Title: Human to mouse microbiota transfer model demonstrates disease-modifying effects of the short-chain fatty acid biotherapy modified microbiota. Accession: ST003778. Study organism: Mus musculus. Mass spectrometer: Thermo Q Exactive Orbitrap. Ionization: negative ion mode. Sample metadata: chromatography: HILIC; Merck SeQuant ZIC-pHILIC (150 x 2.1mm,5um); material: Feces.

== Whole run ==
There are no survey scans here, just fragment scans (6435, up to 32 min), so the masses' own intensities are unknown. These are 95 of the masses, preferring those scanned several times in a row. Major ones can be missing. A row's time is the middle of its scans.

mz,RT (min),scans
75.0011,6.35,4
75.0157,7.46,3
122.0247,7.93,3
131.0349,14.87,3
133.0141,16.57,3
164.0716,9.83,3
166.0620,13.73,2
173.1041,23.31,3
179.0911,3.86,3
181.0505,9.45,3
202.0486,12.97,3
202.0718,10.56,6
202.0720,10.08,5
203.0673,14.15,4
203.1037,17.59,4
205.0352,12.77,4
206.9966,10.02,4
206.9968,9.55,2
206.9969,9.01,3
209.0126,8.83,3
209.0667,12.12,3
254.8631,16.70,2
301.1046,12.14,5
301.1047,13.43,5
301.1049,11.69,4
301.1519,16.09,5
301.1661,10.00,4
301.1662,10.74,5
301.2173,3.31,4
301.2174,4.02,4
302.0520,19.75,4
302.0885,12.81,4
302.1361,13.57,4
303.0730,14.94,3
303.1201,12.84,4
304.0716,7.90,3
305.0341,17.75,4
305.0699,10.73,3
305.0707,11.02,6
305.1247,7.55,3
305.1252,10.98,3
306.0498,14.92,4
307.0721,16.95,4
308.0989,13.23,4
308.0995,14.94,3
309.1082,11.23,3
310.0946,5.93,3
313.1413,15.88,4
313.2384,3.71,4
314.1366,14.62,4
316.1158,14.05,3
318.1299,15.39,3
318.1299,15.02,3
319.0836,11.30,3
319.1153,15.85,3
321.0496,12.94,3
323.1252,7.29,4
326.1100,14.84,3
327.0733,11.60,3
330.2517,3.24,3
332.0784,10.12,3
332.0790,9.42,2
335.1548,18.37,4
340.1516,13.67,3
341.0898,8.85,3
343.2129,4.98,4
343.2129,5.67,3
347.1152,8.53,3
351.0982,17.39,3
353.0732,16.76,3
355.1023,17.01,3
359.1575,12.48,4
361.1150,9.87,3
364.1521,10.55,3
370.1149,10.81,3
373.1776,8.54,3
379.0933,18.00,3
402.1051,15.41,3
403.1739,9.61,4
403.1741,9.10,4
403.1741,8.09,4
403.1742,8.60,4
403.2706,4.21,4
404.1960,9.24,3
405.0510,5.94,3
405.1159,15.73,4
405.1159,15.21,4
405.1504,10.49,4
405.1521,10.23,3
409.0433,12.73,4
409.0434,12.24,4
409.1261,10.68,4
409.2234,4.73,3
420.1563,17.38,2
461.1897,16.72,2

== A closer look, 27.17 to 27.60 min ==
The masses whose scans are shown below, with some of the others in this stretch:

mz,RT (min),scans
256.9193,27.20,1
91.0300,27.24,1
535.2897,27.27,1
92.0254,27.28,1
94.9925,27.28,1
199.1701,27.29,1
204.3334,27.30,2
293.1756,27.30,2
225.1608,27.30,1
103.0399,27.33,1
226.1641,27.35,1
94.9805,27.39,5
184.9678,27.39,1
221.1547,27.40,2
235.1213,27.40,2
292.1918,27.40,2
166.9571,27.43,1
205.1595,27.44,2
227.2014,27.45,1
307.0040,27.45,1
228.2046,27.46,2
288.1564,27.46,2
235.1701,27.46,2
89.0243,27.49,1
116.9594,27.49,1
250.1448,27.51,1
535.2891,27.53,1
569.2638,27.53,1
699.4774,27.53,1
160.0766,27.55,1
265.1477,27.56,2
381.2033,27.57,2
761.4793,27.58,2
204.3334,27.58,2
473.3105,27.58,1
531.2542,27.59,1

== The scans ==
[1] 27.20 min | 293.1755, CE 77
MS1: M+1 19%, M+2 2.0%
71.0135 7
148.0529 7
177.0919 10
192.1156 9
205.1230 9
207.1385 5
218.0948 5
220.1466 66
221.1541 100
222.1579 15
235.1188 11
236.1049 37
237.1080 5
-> Ion C17H25O4-, likely [M-H]- of C17H26O4; structure open. (p = 0.94).
Peak formulas, by exact mass: 71.0135: C3H3O2-; 177.0919: C11H13O2-; 205.1230: C13H17O2-; 207.1385: C13H19O2-; 220.1466: C14H20O2-•; 221.1541: C14H21O2-; 236.1049: C13H16O4-•
Possible structures for C17H26O4 [M-H]- (probability): CC(C)(C)C1=CC(O)(CCC(=O)O)C=C(C(C)(C)C)C1=O: 0.33; 2-(3,5-ditert-butyl-4-hydroxyphenoxy)propanoic acid, CC(Oc1cc(C(C)(C)C)c(O)c(C(C)(C)C)c1)C(=O)O: 0.10; other: 0.57

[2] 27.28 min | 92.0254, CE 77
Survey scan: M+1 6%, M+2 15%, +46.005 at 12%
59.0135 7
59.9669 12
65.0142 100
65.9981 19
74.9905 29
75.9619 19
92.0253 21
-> Ion C4H2N3-, likely [M-H]- of C4H3N3; structure open. (p = 0.98).
Peak formulas, by exact mass: 65.0142: C3HN2-; 92.0253: C4H2N3- (precursor)
Possible structures for C4H3N3 [M-H]- (probability): 2-(aminomethylidene)propanedinitrile, N#CC(C#N)=CN: 0.17; 1H-pyrazole-4-carbonitrile, N#Cc1cn[nH]c1: 0.11; 2-cyanoethenylcyanamide, N#CC=CNC#N: 0.03; other: 0.69

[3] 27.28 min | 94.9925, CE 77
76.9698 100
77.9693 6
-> Reads as inorganic or metal-containing ion. (p = 0.80) The spectrum may be mixed.

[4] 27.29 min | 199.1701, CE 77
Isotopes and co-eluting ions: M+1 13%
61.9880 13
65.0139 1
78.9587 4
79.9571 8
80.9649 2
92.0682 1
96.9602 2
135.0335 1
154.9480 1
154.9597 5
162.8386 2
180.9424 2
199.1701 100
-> Ion formula probably C12H23O2-.

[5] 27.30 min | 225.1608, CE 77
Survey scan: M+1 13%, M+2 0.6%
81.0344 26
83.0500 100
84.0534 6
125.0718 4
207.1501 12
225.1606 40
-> Composition C12H21N2O2-; not identified further. (p = 1.00).
Peak formulas, by exact mass: 81.0344: C5H5O-; 83.0500: C5H7O-; 125.0718: C6H9N2O-; 207.1501: C12H19N2O-; 225.1606: C12H21N2O2- (precursor)

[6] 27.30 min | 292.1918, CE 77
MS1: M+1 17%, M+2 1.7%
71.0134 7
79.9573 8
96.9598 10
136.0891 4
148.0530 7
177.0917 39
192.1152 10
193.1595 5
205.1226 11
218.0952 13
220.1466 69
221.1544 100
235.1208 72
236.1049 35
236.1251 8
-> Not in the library, but it fragments like 3-(3,5-Di-tert-butyl-1-hydroxy-4-oxocyclohexa-2,5-dien-1-yl)propanoic acid (CC(C)(C)C1=CC(O)(CCC(=O)O)C=C(C(C)(C)C)C1=O) offset by -0.9840 = +HN -O. That gives C17H27NO3 ([M-H]-). Likely change: O replaced by NH (such as acid to amide). Treat the relationship as a lead only.
Peak formulas, by exact mass: 177.0917: C11H13O2-; 192.1152: C12H16O2-•; 205.1226: C13H17O2-; 218.0952: C13H14O3-•; 220.1466: C14H20O2-•; 221.1544: C14H21O2-; 235.1208: C13H17NO3-•

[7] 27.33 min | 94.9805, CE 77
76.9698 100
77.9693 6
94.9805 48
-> Reads as inorganic or metal-containing ion. A better scan would help confirm this. (p = 0.78)

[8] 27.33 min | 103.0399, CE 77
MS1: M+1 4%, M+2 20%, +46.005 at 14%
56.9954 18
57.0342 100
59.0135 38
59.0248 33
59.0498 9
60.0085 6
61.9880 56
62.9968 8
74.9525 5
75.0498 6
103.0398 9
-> Composition C4H7O3-; not identified further. (p = 1.00).
Peak formulas, by exact mass: 57.0342: C3H5O-; 59.0135: C2H3O2-; 59.0498: C3H7O-; 103.0398: C4H7O3- (precursor)

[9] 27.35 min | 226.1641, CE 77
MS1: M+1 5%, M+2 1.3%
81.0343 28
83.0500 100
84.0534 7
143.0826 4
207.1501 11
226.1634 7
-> Ion C12H21N2O2-, likely [M-H]- of C12H22N2O2; structure open. The selected precursor is its M+1 isotope peak. (p = 0.92)

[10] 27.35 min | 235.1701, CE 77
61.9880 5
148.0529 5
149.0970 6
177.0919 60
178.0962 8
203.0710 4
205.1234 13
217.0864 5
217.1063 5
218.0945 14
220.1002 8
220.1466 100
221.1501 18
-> Ion C15H23O2-, likely [M-H]- of C15H24O2; structure open. (p = 0.97).
Peak formulas, by exact mass: 149.0970: C10H13O-; 177.0919: C11H13O2-; 205.1234: C13H17O2-; 220.1466: C14H20O2-•
Possible structures for C15H24O2 [M-H]- (probability): 2,6-di-tert-butyl-4-methoxyphenol, COc1cc(C(C)(C)C)c(O)c(C(C)(C)C)c1: 0.07; 2,5-Di-tert-butyl-4-methoxyphenol, COc1cc(C(C)(C)C)c(O)cc1C(C)(C)C: 0.06; 2,3-dibutyl-4-methoxyphenol, CCCCc1c(O)ccc(OC)c1CCCC: 0.04; 2,5-dibutyl-4-methoxyphenol, CCCCc1cc(OC)c(CCCC)cc1O: 0.03; other: 0.80

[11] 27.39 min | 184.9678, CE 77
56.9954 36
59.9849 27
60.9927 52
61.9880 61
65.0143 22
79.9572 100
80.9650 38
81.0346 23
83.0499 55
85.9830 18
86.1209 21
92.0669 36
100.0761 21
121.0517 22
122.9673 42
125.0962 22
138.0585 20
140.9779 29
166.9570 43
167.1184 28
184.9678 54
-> Precursor loses H2O to 166.9570, CO2 to 140.9779. Formula: undetermined. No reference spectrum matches.

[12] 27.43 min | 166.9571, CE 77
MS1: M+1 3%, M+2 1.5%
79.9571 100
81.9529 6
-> Reads as inorganic or metal-containing ion. (p = 0.80)

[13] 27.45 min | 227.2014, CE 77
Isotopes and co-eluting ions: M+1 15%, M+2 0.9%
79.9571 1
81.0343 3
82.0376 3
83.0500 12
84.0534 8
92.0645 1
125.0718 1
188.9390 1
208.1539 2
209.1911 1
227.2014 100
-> Ion C14H27O2-, likely [M-H]- of C14H28O2; structure open. (p = 0.98). Likely class: Fatty Acyls.
Peak formulas, by exact mass: 81.0343: C5H5O-; 83.0500: C5H7O-; 209.1911: C14H25O-; 227.2014: C14H27O2- (precursor)

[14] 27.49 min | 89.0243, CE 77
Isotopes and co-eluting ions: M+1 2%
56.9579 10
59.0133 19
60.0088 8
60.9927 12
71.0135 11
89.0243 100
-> Ion C3H5O3-, likely [M-H]- of C3H6O3; structure open. (p = 0.91).
Peak formulas, by exact mass: 59.0133: C2H3O2-; 60.9927: CHO3-; 71.0135: C3H3O2-; 89.0243: C3H5O3- (precursor)
Possible structures for C3H6O3 [M-H]- (probability): 3-hydroxypropionic acid, O=C(O)CCO: 0.34; Glyceraldehyde, O=CC(O)CO: 0.06; oxetane-2,4-diol, OC1CC(O)O1: 0.06; other: 0.54

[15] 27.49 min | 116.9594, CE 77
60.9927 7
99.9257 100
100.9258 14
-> Reads as inorganic or metal-containing ion. (p = 0.80) The spectrum may be mixed.

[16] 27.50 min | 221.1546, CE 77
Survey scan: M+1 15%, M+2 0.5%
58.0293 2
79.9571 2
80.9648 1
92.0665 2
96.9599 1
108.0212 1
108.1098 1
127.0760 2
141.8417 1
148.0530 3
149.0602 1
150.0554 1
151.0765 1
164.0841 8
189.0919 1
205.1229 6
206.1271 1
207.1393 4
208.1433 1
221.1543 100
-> [M-H]- of C14H22O2; best candidate, uncertain: 2,5-Di-tert-butylhydroquinone, CC(C)(C)c1cc(O)c(C(C)(C)C)cc1O. (p = 0.65). Likely class: Benzene and substituted derivatives.
Peak formulas, by exact mass: 108.0212: C6H4O2-•; 127.0760: C7H11O2-; 149.0602: C9H9O2-; 151.0765: C9H11O2-; 164.0841: C10H12O2-•; 205.1229: C13H17O2-; 207.1393: C13H19O2-; 221.1543: C14H21O2- (precursor)
Possible structures for C14H22O2 [M-H]- (probability): 2,5-Di-tert-butylhydroquinone, CC(C)(C)c1cc(O)c(C(C)(C)C)cc1O: 0.65; 2,6-Di-tert-butylhydroquinone, CC(C)(C)c1cc(O)cc(C(C)(C)C)c1O: 0.06; other: 0.29

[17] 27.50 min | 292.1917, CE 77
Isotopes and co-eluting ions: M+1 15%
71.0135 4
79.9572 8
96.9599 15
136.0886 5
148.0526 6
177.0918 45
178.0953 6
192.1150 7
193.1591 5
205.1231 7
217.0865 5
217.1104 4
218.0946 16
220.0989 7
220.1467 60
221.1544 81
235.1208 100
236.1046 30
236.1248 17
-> Ion C17H26NO3-, likely [M-H]- of C17H27NO3; structure open. (p = 0.92).
Peak formulas, by exact mass: 71.0135: C3H3O2-; 177.0918: C11H13O2-; 193.1591: C13H21O-; 205.1231: C13H17O2-; 218.0946: C13H14O3-•; 220.1467: C14H20O2-•; 221.1544: C14H21O2-; 235.1208: C13H17NO3-•

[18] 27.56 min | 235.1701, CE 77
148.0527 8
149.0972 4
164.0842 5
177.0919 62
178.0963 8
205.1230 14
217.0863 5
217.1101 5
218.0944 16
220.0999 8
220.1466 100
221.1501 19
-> Ion C15H23O2-, likely [M-H]- of C15H24O2; structure open. (p = 0.97).
Peak formulas, by exact mass: 149.0972: C10H13O-; 177.0919: C11H13O2-; 205.1230: C13H17O2-; 220.1466: C14H20O2-•
Possible structures for C15H24O2 [M-H]- (probability): 2,6-di-tert-butyl-4-methoxyphenol, COc1cc(C(C)(C)C)c(O)c(C(C)(C)C)c1: 0.07; 2,5-Di-tert-butyl-4-methoxyphenol, COc1cc(C(C)(C)C)c(O)cc1C(C)(C)C: 0.06; 2,3-dibutyl-4-methoxyphenol, CCCCc1c(O)ccc(OC)c1CCCC: 0.04; 2,5-dibutyl-4-methoxyphenol, CCCCc1cc(OC)c(CCCC)cc1O: 0.03; other: 0.80

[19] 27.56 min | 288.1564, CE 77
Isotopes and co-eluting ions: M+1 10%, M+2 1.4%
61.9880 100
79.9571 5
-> Composition C12H22N3O5-; not identified further. (p = 0.96)

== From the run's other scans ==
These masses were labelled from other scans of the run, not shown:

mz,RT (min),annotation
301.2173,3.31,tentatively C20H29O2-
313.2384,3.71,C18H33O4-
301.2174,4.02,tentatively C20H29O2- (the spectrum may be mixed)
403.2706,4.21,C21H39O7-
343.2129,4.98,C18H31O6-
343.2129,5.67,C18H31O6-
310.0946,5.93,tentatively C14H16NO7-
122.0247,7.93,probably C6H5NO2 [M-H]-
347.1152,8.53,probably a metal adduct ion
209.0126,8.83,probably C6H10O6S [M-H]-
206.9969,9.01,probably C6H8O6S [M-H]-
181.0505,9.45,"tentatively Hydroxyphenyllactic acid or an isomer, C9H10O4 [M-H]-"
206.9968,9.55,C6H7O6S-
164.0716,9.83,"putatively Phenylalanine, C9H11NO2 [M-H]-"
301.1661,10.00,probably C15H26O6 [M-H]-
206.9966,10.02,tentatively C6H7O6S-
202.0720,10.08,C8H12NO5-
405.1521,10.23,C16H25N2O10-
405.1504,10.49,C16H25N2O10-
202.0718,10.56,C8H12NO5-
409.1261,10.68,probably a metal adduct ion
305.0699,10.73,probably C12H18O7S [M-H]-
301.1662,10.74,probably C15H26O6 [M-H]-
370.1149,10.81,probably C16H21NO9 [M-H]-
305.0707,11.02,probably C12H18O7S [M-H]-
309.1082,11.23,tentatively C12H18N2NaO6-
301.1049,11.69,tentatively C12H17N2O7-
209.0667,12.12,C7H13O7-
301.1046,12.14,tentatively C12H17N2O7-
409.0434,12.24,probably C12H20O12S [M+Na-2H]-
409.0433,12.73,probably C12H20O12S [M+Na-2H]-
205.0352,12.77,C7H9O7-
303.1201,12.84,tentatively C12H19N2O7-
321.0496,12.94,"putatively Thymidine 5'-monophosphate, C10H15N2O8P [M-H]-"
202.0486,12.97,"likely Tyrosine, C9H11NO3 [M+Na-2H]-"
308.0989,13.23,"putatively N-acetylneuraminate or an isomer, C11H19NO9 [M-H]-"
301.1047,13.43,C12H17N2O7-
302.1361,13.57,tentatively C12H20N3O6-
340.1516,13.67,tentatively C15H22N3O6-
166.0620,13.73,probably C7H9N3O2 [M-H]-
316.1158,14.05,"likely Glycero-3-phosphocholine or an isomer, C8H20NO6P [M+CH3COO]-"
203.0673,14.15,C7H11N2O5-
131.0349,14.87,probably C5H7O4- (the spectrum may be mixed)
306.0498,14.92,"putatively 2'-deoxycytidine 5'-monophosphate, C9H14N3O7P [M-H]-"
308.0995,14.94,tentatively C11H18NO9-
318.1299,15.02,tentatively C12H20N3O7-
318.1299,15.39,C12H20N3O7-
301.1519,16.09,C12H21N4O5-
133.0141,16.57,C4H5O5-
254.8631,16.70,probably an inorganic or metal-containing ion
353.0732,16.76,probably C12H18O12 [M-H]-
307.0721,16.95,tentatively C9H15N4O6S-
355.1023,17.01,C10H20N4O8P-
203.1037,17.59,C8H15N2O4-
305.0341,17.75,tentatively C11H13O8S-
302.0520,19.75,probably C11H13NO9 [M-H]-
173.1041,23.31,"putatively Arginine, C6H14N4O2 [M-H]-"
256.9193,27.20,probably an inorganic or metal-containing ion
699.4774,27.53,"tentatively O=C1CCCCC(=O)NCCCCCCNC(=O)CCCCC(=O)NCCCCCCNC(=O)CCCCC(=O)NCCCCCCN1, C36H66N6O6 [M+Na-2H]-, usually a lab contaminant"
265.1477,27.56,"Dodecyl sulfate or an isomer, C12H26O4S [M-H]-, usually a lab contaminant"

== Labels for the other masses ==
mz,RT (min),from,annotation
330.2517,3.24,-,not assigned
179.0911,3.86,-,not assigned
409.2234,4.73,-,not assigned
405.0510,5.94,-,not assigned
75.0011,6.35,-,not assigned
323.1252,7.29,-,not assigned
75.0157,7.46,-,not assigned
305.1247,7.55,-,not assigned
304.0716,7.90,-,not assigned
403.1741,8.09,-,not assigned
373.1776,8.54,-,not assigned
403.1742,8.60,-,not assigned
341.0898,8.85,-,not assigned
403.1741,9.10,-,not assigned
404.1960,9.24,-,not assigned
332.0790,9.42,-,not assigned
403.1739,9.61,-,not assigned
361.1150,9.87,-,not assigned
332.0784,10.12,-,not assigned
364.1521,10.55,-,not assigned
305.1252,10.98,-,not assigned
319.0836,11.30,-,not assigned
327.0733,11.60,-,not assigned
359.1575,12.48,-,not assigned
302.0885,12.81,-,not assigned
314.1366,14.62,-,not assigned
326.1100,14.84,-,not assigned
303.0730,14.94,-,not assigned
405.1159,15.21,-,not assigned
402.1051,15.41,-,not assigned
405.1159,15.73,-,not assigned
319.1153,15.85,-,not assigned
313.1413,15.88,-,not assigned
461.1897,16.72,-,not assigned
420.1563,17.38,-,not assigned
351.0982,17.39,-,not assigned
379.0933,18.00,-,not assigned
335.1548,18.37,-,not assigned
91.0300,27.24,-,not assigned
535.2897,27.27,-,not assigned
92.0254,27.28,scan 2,probably C4H3N3 [M-H]-
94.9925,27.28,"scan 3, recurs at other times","probably an inorganic or metal-containing ion (perhaps background, or a peak's tail)"
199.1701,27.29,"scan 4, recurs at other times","tentatively C12H23O2- (perhaps background, or a peak's tail)"
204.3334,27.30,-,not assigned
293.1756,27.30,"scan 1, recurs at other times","probably C17H26O4 [M-H]- (perhaps background, or a peak's tail)"
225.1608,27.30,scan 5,C12H21N2O2-
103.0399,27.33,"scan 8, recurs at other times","C4H7O3- (perhaps background, or a peak's tail)"
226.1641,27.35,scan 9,perhaps an isotope peak of C12H21N2O2-
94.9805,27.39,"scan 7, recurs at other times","probably an inorganic or metal-containing ion (perhaps background, or a peak's tail)"
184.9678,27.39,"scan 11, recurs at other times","not assigned (perhaps background, or a peak's tail)"
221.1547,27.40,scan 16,"tentatively 2,5-Di-tert-butylhydroquinone, C14H22O2 [M-H]-, usually a lab contaminant"
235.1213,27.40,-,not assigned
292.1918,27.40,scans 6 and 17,probably C17H27NO3 [M-H]-
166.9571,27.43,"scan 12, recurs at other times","probably an inorganic or metal-containing ion (perhaps background, or a peak's tail)"
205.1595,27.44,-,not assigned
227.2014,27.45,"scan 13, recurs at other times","probably C14H28O2 [M-H]- (perhaps background, or a peak's tail)"
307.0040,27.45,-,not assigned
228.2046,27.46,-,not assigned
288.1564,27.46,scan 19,C12H22N3O5-
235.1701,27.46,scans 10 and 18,probably C15H24O2 [M-H]-
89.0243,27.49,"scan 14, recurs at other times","probably C3H6O3 [M-H]- (perhaps background, or a peak's tail)"
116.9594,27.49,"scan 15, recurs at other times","probably an inorganic or metal-containing ion (perhaps background, or a peak's tail)"
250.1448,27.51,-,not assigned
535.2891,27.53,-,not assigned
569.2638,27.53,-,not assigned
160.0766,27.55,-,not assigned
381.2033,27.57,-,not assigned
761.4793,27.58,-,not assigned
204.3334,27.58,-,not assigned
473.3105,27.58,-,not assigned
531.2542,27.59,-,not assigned